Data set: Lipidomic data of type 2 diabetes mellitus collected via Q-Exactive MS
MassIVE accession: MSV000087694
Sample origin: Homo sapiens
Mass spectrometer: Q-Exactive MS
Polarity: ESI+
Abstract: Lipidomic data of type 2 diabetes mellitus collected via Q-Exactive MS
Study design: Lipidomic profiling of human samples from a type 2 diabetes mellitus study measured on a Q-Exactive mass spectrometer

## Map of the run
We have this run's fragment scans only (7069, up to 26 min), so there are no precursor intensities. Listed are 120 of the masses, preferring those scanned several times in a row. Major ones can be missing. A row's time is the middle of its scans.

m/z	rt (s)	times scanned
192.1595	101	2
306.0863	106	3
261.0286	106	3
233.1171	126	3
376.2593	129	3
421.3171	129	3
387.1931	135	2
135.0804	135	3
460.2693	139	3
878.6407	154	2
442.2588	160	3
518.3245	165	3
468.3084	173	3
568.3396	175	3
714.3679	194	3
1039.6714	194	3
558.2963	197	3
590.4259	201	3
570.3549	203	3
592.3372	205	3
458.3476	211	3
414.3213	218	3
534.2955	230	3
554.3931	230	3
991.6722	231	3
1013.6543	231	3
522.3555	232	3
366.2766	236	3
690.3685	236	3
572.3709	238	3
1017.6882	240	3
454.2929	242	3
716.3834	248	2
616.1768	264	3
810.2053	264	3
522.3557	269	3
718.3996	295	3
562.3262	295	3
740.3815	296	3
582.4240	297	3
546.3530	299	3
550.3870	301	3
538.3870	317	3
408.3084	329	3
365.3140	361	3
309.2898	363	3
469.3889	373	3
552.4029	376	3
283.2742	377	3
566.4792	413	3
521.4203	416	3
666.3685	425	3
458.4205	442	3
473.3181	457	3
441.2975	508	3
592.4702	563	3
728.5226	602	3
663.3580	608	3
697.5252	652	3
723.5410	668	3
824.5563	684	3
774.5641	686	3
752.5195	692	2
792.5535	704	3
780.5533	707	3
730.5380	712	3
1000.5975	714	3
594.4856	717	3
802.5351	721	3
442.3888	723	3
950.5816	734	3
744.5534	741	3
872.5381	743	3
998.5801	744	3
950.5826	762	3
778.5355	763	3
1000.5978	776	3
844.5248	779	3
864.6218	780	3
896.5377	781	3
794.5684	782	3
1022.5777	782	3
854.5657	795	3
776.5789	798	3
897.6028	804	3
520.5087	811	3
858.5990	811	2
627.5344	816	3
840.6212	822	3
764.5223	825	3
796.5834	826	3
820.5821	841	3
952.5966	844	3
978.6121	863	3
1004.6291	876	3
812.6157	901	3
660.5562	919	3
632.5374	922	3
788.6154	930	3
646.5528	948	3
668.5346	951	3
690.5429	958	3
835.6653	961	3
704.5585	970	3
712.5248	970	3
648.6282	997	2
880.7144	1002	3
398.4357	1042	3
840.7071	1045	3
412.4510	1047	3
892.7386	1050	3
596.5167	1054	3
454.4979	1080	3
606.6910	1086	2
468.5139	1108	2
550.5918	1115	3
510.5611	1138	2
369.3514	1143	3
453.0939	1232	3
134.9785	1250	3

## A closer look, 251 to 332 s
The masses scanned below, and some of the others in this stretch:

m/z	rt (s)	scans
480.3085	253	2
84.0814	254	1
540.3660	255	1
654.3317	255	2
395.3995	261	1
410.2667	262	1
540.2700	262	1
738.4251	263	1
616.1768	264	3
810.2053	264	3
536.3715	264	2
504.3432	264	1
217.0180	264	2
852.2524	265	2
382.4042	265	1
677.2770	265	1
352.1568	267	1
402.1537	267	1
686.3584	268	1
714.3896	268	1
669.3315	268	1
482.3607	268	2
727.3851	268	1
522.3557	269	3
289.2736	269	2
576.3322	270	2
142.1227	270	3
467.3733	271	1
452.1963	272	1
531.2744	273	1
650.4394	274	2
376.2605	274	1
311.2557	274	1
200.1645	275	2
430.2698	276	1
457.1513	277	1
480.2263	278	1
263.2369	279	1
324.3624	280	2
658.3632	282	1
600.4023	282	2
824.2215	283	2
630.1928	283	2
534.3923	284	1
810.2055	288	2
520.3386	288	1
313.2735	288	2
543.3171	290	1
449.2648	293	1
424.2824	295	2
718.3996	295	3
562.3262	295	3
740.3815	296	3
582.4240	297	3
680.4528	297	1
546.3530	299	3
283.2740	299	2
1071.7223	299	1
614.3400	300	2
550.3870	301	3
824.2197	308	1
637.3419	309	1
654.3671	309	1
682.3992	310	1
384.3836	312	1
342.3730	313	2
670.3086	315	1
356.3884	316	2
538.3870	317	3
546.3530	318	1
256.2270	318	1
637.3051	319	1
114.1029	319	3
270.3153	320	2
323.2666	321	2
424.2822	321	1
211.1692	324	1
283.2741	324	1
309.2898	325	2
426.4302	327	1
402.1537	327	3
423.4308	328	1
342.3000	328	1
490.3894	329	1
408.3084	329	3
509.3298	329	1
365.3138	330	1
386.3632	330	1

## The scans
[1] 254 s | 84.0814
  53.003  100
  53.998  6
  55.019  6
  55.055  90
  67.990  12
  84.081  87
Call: Tentative composition C5H10N+.

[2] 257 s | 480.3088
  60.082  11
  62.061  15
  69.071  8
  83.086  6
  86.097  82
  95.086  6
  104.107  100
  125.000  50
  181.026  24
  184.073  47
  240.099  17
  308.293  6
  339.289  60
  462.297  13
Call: The ion is C23H47NO7P+.
Peak assignments: 184.073: C5H15NO4P+ | 181.026: C5H10O5P+ | 125.000: C2H6O4P+ | 104.107: C5H14NO+ | 95.086: C7H11+ | 86.097: C5H12N+ | 83.086: C6H11+ | 69.071: C5H9+ | 62.061: C2H8NO+ | 60.082: C3H10N+

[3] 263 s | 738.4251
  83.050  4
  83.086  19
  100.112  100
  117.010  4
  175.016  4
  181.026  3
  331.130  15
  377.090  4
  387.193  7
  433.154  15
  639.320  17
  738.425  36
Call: Fragments with one fitting formula: 100.112 C6H14N+, 83.086 C6H11+. Formula: undetermined. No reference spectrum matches.

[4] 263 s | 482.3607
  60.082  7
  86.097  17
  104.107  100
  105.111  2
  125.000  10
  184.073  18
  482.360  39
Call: [M+H]+ of LPC O-16:0, C24H52NO6P; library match, given at the level the spectrum supports. Belongs to ether lysophosphatidylcholine.
Peak assignments: 482.360: C24H53NO6P+ precursor | 184.073: C5H15NO4P+ | 125.000: C2H6O4P+ | 104.107: C5H14NO+ | 86.097: C5H12N+ | 60.082: C3H10N+

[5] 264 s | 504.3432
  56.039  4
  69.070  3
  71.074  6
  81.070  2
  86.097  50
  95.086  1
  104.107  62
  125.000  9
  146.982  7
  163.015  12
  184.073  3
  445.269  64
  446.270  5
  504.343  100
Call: Comes out with scan 4, and together they fit one molecule, C24H52NO6P, as [M+H]+ there and [M+Na]+ here. Probably LPC O-16:0, C24H52NO6P, as [M+Na]+. This ion alone may not settle the call.
Peak assignments: 504.343: C24H52NNaO6P+ precursor | 445.269: C21H43NaO6P+ (loss of C3H9N) | 146.982: C2H5NaO4P+ | 104.107: C5H14NO+ | 86.097: C5H12N+ | 69.070: C5H9+

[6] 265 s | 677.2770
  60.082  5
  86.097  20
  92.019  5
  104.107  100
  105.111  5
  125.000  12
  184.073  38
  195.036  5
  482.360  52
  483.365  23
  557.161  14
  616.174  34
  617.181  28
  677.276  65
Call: Fragments with one fitting formula: 104.107 C5H14NO+, 86.097 C5H12N+, 60.082 C3H10N+. Formula: undetermined. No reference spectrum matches.

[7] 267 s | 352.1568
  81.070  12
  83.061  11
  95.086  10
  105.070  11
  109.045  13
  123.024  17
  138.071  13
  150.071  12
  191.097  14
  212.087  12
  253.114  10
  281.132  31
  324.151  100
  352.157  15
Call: Fragments with one fitting formula: 105.070 C8H9+, 95.086 C7H11+, 83.061 C4H7N2+, 81.070 C6H9+. Formula: undetermined. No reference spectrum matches.

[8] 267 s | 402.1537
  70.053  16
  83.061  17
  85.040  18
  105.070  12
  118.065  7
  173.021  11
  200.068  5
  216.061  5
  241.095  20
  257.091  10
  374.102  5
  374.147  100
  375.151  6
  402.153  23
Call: Fragments with one fitting formula: 118.065 C8H8N+, 105.070 C8H9+, 85.040 C3H5N2O+, 83.061 C4H7N2+. Formula: undetermined. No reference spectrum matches.

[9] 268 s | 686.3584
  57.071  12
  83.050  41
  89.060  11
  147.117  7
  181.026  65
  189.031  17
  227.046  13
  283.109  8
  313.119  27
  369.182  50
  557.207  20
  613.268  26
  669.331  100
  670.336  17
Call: Likely formula C34H54O9P2 ([M+NH4]+, ion C34H58NO9P2+).

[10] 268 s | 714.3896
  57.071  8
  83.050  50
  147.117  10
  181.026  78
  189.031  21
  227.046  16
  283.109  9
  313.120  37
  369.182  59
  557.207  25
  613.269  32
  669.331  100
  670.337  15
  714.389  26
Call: Fragments with one fitting formula: 147.117 C11H15+, 83.050 C5H7O+. Formula: undetermined. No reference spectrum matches.

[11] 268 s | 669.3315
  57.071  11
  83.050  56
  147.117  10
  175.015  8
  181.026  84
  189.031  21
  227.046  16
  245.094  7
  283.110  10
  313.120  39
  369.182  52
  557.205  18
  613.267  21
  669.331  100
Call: Comes out with scan 9, and together they fit one molecule, C34H54O9P2, as [M+NH4]+ there and [M+H]+ here. So this ion is probably C34H55O9P2+.
Peak assignments: 669.331: C34H55O9P2+ precursor | 369.182: C19H30O5P+ | 313.120: C15H22O5P+ | 283.110: C14H20O4P+ | 245.094: C11H18O4P+ | 189.031: C7H10O4P+ | 181.026: C5H10O5P+ | 175.015: C6H8O4P+ | 147.117: C11H15+ | 83.050: C5H7O+ | 57.071: C4H9+
Chance of each structure for C34H54O9P2 [M+H]+: 19% COP(=O)(OCC1(CO)COP(=O)(Oc2ccc(C(C)(C)C)cc2C(C)(C)C)OC1)Oc1ccc(C(C)(C)C)cc1C(C)(C)C (in silico) | 81% none of these

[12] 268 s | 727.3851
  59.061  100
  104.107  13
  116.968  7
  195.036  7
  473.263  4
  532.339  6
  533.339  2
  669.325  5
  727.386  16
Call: Tentative composition C36H61N2O9P2+. This ion alone may not settle the call.
Peak assignments: 727.386: C36H61N2O9P2+ precursor | 104.107: C5H14NO+ | 59.061: C2H7N2+

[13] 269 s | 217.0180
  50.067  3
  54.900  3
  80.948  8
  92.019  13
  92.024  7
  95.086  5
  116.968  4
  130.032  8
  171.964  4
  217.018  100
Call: Fragments with one fitting formula: 92.024 C4H2N3+. Formula: undetermined. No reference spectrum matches.

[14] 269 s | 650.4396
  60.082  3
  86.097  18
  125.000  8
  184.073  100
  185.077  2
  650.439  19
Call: Probably PC 25:1;O, C33H65NO9P, as [M]+.
Peak assignments: 650.439: C33H65NO9P+ precursor | 184.073: C5H15NO4P+ | 125.000: C2H6O4P+ | 86.097: C5H12N+

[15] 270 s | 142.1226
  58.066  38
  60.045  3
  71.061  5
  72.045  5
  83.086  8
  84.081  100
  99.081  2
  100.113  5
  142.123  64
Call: Likely formula C8H15NO ([M+H]+, ion C8H16NO+).
Peak assignments: 142.123: C8H16NO+ precursor | 100.113: C6H14N+ (loss of C2H2O) | 84.081: C5H10N+ (loss of C3H6O) | 83.086: C6H11+ (loss of C2H5NO) | 72.045: C3H6NO+ (loss of C5H10) | 58.066: C3H8N+ (loss of C5H8O)

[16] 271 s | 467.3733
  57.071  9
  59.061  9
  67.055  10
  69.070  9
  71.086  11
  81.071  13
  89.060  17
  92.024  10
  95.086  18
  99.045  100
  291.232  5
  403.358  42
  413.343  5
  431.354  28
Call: Tentative composition C28H51O5+. This scan alone may not settle the call.
Peak assignments: 431.354: C28H47O3+ (loss of 2 H2O) | 413.343: C28H45O2+ (loss of 3 H2O) | 403.358: C27H47O2+ (loss of CH2O2 + H2O) | 291.232: C19H31O2+ | 99.045: C5H7O2+ | 95.086: C7H11+ | 81.071: C6H9+ | 71.086: C5H11+ | 69.070: C5H9+ | 67.055: C5H7+ | 57.071: C4H9+

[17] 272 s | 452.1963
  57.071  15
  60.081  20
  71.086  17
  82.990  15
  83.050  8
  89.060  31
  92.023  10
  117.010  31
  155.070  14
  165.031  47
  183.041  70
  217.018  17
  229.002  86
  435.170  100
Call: Tentative composition C19H36NO7P2+. This scan alone may not settle the call.
Peak assignments: 435.170: C19H33O7P2+ (loss of NH3) | 217.018: C8H11O3P2+ | 165.031: C5H10O4P+ | 155.070: C8H11O3+ | 89.060: C4H9O2+ | 83.050: C5H7O+ | 82.990: H4O3P+ | 71.086: C5H11+ | 57.071: C4H9+

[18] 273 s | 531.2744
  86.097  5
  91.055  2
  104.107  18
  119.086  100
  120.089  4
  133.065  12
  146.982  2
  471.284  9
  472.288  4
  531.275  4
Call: Fragments with one fitting formula: 119.086 C9H11+, 104.107 C5H14NO+. Tentative formulas, best first: C25H43N2O8S+ 0.10. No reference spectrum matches.

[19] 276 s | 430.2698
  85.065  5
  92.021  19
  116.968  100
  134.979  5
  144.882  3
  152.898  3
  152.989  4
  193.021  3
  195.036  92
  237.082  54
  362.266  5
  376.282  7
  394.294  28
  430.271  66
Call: Mass differences fit HCl to 394.294. Fragments with one fitting formula: 85.065 C5H9O+. Formula: undetermined. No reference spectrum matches.

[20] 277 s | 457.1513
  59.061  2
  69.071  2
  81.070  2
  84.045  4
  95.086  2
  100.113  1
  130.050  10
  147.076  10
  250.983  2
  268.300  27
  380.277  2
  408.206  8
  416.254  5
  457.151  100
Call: Tentative composition C19H32NaO7P2+. This ion alone may not settle the call.

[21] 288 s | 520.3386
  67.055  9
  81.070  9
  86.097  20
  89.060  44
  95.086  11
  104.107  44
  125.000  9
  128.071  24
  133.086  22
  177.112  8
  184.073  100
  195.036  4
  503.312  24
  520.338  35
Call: [M+H]+ of LPC 18:2, C26H50NO7P (rule-based lipid annotation). Double-bond position and branching are not determined.
Peak assignments: 520.338: C26H51NO7P+ precursor | 184.073: C5H15NO4P+ | 128.071: C6H10NO2+ | 125.000: C2H6O4P+ | 104.107: C5H14NO+ | 95.086: C7H11+ | 86.097: C5H12N+ | 81.070: C6H9+ | 67.055: C5H7+

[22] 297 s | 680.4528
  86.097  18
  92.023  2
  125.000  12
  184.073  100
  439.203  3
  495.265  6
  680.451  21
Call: The ion is C34H67NO10P+. Class: Glycerophospholipids.
Peak assignments: 680.451: C34H67NO10P+ precursor | 184.073: C5H15NO4P+ | 125.000: C2H6O4P+ | 86.097: C5H12N+

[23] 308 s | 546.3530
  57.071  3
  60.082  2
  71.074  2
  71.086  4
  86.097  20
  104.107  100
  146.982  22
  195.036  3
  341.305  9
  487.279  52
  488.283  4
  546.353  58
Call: The ion is C26H54NNaO7P+. Class: Glycerophospholipids.
Peak assignments: 546.353: C26H54NNaO7P+ precursor | 487.279: C23H45NaO7P+ (loss of C3H9N) | 146.982: C2H5NaO4P+ | 104.107: C5H14NO+ | 86.097: C5H12N+

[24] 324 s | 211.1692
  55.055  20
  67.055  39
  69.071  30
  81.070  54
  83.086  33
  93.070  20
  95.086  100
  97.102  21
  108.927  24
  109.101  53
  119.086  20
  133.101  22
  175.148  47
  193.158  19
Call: The ion is C13H23O2+.
Peak assignments: 175.148: C13H19+ (loss of 2 H2O) | 133.101: C10H13+ | 109.101: C8H13+ | 97.102: C7H13+ | 95.086: C7H11+ | 93.070: C7H9+ | 83.086: C6H11+ | 81.070: C6H9+ | 69.071: C5H9+ | 67.055: C5H7+ | 55.055: C4H7+

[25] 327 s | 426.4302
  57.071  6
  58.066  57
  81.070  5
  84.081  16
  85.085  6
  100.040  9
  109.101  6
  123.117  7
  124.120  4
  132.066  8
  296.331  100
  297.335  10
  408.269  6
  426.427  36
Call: Tentative composition C27H56NO2+.

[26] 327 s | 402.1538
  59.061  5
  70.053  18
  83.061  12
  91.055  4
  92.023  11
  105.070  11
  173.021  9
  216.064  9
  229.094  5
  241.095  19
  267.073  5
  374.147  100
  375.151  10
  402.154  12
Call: Fragments with one fitting formula: 105.070 C8H9+, 83.061 C4H7N2+, 59.061 C2H7N2+. Formula: undetermined. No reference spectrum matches.

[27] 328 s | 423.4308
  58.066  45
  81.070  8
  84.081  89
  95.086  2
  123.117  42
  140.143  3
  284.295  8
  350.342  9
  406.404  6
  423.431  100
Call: Likely N-(2,2,6,6-tetramethylpiperidin-4-yl)octadecanamide, CCCCCCCCCCCCCCCCCC(=O)NC1CC(C)(C)NC(C)(C)C1 or a close isomer (C27H54N2O, [M+H]+). Class: Fatty Acyls.
Peak assignments: 423.431: C27H55N2O+ precursor | 350.342: C23H44NO+ (loss of C4H11N) | 284.295: C18H38NO+ | 123.117: C9H15+ | 84.081: C5H10N+ | 81.070: C6H9+ | 58.066: C3H8N+

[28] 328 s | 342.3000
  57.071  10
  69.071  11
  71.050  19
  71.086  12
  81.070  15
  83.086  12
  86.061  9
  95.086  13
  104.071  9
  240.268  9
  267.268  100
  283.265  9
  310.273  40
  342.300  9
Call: The ion is C20H40NO3+.

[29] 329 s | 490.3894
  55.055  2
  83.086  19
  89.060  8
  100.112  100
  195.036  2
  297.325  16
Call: Likely formula C30H51NO4 ([M+H]+, ion C30H52NO4+). Class: Steroids and steroid derivatives.
Peak assignments: 100.112: C6H14N+ | 83.086: C6H11+

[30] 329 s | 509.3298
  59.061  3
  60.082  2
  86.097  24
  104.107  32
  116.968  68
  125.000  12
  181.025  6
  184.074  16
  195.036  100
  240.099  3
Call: Fragments with one fitting formula: 104.107 C5H14NO+, 86.097 C5H12N+. Formula: undetermined. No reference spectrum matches.

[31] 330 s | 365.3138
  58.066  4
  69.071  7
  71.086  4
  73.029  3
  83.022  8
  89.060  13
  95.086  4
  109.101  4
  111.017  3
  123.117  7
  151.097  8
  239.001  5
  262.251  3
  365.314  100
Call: Fragments with one fitting formula: 151.097 C6H15O4+, 123.117 C9H15+, 109.101 C8H13+, 95.086 C7H11+, 89.060 C4H9O2+, 71.086 C5H11+, 69.071 C5H9+, 58.066 C3H8N+. Formula: undetermined. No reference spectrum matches.

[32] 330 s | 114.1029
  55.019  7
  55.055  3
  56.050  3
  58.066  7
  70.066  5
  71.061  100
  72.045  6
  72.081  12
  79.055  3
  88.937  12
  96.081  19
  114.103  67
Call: Likely formula C5H11N3 ([M+H]+, ion C5H12N3+).
Peak assignments: 114.103: C5H12N3+ precursor | 72.081: C4H10N+ (loss of CH2N2) | 71.061: C3H7N2+ (loss of C2H5N) | 70.066: C4H8N+ (loss of CH4N2) | 58.066: C3H8N+ (loss of C2H4N2)

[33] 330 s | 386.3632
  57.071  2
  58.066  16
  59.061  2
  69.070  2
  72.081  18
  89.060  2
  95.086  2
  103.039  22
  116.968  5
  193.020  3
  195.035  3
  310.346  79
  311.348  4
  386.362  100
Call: Likely formula C23H47NO3 ([M+H]+, ion C23H48NO3+).

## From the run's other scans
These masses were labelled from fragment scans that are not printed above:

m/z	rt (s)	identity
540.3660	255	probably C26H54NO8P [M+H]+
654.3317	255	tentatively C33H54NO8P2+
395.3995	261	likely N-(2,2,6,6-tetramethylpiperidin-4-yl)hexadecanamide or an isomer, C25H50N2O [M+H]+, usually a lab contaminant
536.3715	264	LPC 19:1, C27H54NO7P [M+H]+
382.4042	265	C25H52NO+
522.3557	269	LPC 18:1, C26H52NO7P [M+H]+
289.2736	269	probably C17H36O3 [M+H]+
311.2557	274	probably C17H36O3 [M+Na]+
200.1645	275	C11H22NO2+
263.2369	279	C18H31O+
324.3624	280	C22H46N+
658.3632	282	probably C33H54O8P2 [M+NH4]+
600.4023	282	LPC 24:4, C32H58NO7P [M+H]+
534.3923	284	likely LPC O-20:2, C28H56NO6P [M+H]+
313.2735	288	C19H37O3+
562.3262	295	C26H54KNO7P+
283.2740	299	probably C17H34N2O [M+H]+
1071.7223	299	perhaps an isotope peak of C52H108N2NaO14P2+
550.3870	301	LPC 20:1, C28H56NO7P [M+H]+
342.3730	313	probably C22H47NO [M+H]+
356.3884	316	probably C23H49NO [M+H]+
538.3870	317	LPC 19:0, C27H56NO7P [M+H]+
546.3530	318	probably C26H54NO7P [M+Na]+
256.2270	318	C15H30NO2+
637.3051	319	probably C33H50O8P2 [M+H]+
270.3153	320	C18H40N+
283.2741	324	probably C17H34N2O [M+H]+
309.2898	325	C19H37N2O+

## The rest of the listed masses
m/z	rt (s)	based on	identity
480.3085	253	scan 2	C23H47NO7P+
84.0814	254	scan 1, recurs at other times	tentatively C5H10N+ (perhaps background, or a peak's tail)
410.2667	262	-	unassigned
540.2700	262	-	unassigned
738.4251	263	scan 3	unassigned
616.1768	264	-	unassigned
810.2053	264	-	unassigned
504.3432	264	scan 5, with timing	probably [M+Na]+ of the molecule that gives 482.3607 (putatively LPC O-16:0)
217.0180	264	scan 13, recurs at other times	unassigned (perhaps background, or a peak's tail)
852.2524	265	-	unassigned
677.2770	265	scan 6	unassigned
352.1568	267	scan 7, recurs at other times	unassigned (perhaps background, or a peak's tail)
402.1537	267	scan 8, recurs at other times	unassigned (perhaps background, or a peak's tail)
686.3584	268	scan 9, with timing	probably [M+NH4]+ of the molecule that gives 669.3315 (C34H54O9P2)
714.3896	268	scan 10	unassigned
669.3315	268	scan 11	probably C34H54O9P2 [M+H]+
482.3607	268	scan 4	putatively LPC O-16:0, C24H52NO6P [M+H]+
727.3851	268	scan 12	tentatively C36H61N2O9P2+
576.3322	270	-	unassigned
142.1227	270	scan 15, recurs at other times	probably C8H15NO [M+H]+ (perhaps background, or a peak's tail)
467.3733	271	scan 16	tentatively C28H51O5+
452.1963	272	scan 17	tentatively C19H36NO7P2+
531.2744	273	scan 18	unassigned
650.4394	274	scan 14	likely PC 25:1;O, C33H65NO9P [M]+
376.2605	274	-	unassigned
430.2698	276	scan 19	unassigned
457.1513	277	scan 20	tentatively C19H32NaO7P2+
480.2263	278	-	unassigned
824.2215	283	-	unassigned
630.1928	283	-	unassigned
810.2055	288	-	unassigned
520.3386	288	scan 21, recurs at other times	LPC 18:2, C26H50NO7P [M+H]+ (perhaps background, or a peak's tail)
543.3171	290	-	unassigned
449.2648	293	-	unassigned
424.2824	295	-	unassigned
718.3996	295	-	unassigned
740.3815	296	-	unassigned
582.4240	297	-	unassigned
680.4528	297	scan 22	C34H67NO10P+
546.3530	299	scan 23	C26H54NNaO7P+
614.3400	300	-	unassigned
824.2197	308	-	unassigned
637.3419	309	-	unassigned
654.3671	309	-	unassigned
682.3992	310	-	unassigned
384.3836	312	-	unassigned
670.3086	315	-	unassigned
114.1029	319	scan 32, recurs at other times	probably C5H11N3 [M+H]+ (perhaps background, or a peak's tail)
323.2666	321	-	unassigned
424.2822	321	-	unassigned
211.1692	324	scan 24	C13H23O2+
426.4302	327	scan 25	tentatively C27H56NO2+
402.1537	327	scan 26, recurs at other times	unassigned (perhaps background, or a peak's tail)
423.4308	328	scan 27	likely N-(2,2,6,6-tetramethylpiperidin-4-yl)octadecanamide or an isomer, C27H54N2O [M+H]+, usually a lab contaminant
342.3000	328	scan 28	probably C20H40NO3+
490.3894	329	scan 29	probably C30H51NO4 [M+H]+
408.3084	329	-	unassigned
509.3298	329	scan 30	unassigned
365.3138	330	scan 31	unassigned
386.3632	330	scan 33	probably C23H47NO3 [M+H]+

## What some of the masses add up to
- At 268 s, 2 masses probably come from one molecule, C34H54O9P2: 669.3315 [M+H]+ and 686.3584 [M+NH4]+.
- At 268 s, 2 masses probably come from one molecule, putatively LPC O-16:0 (C24H52NO6P): 482.3607 [M+H]+ and 504.3432 [M+Na]+.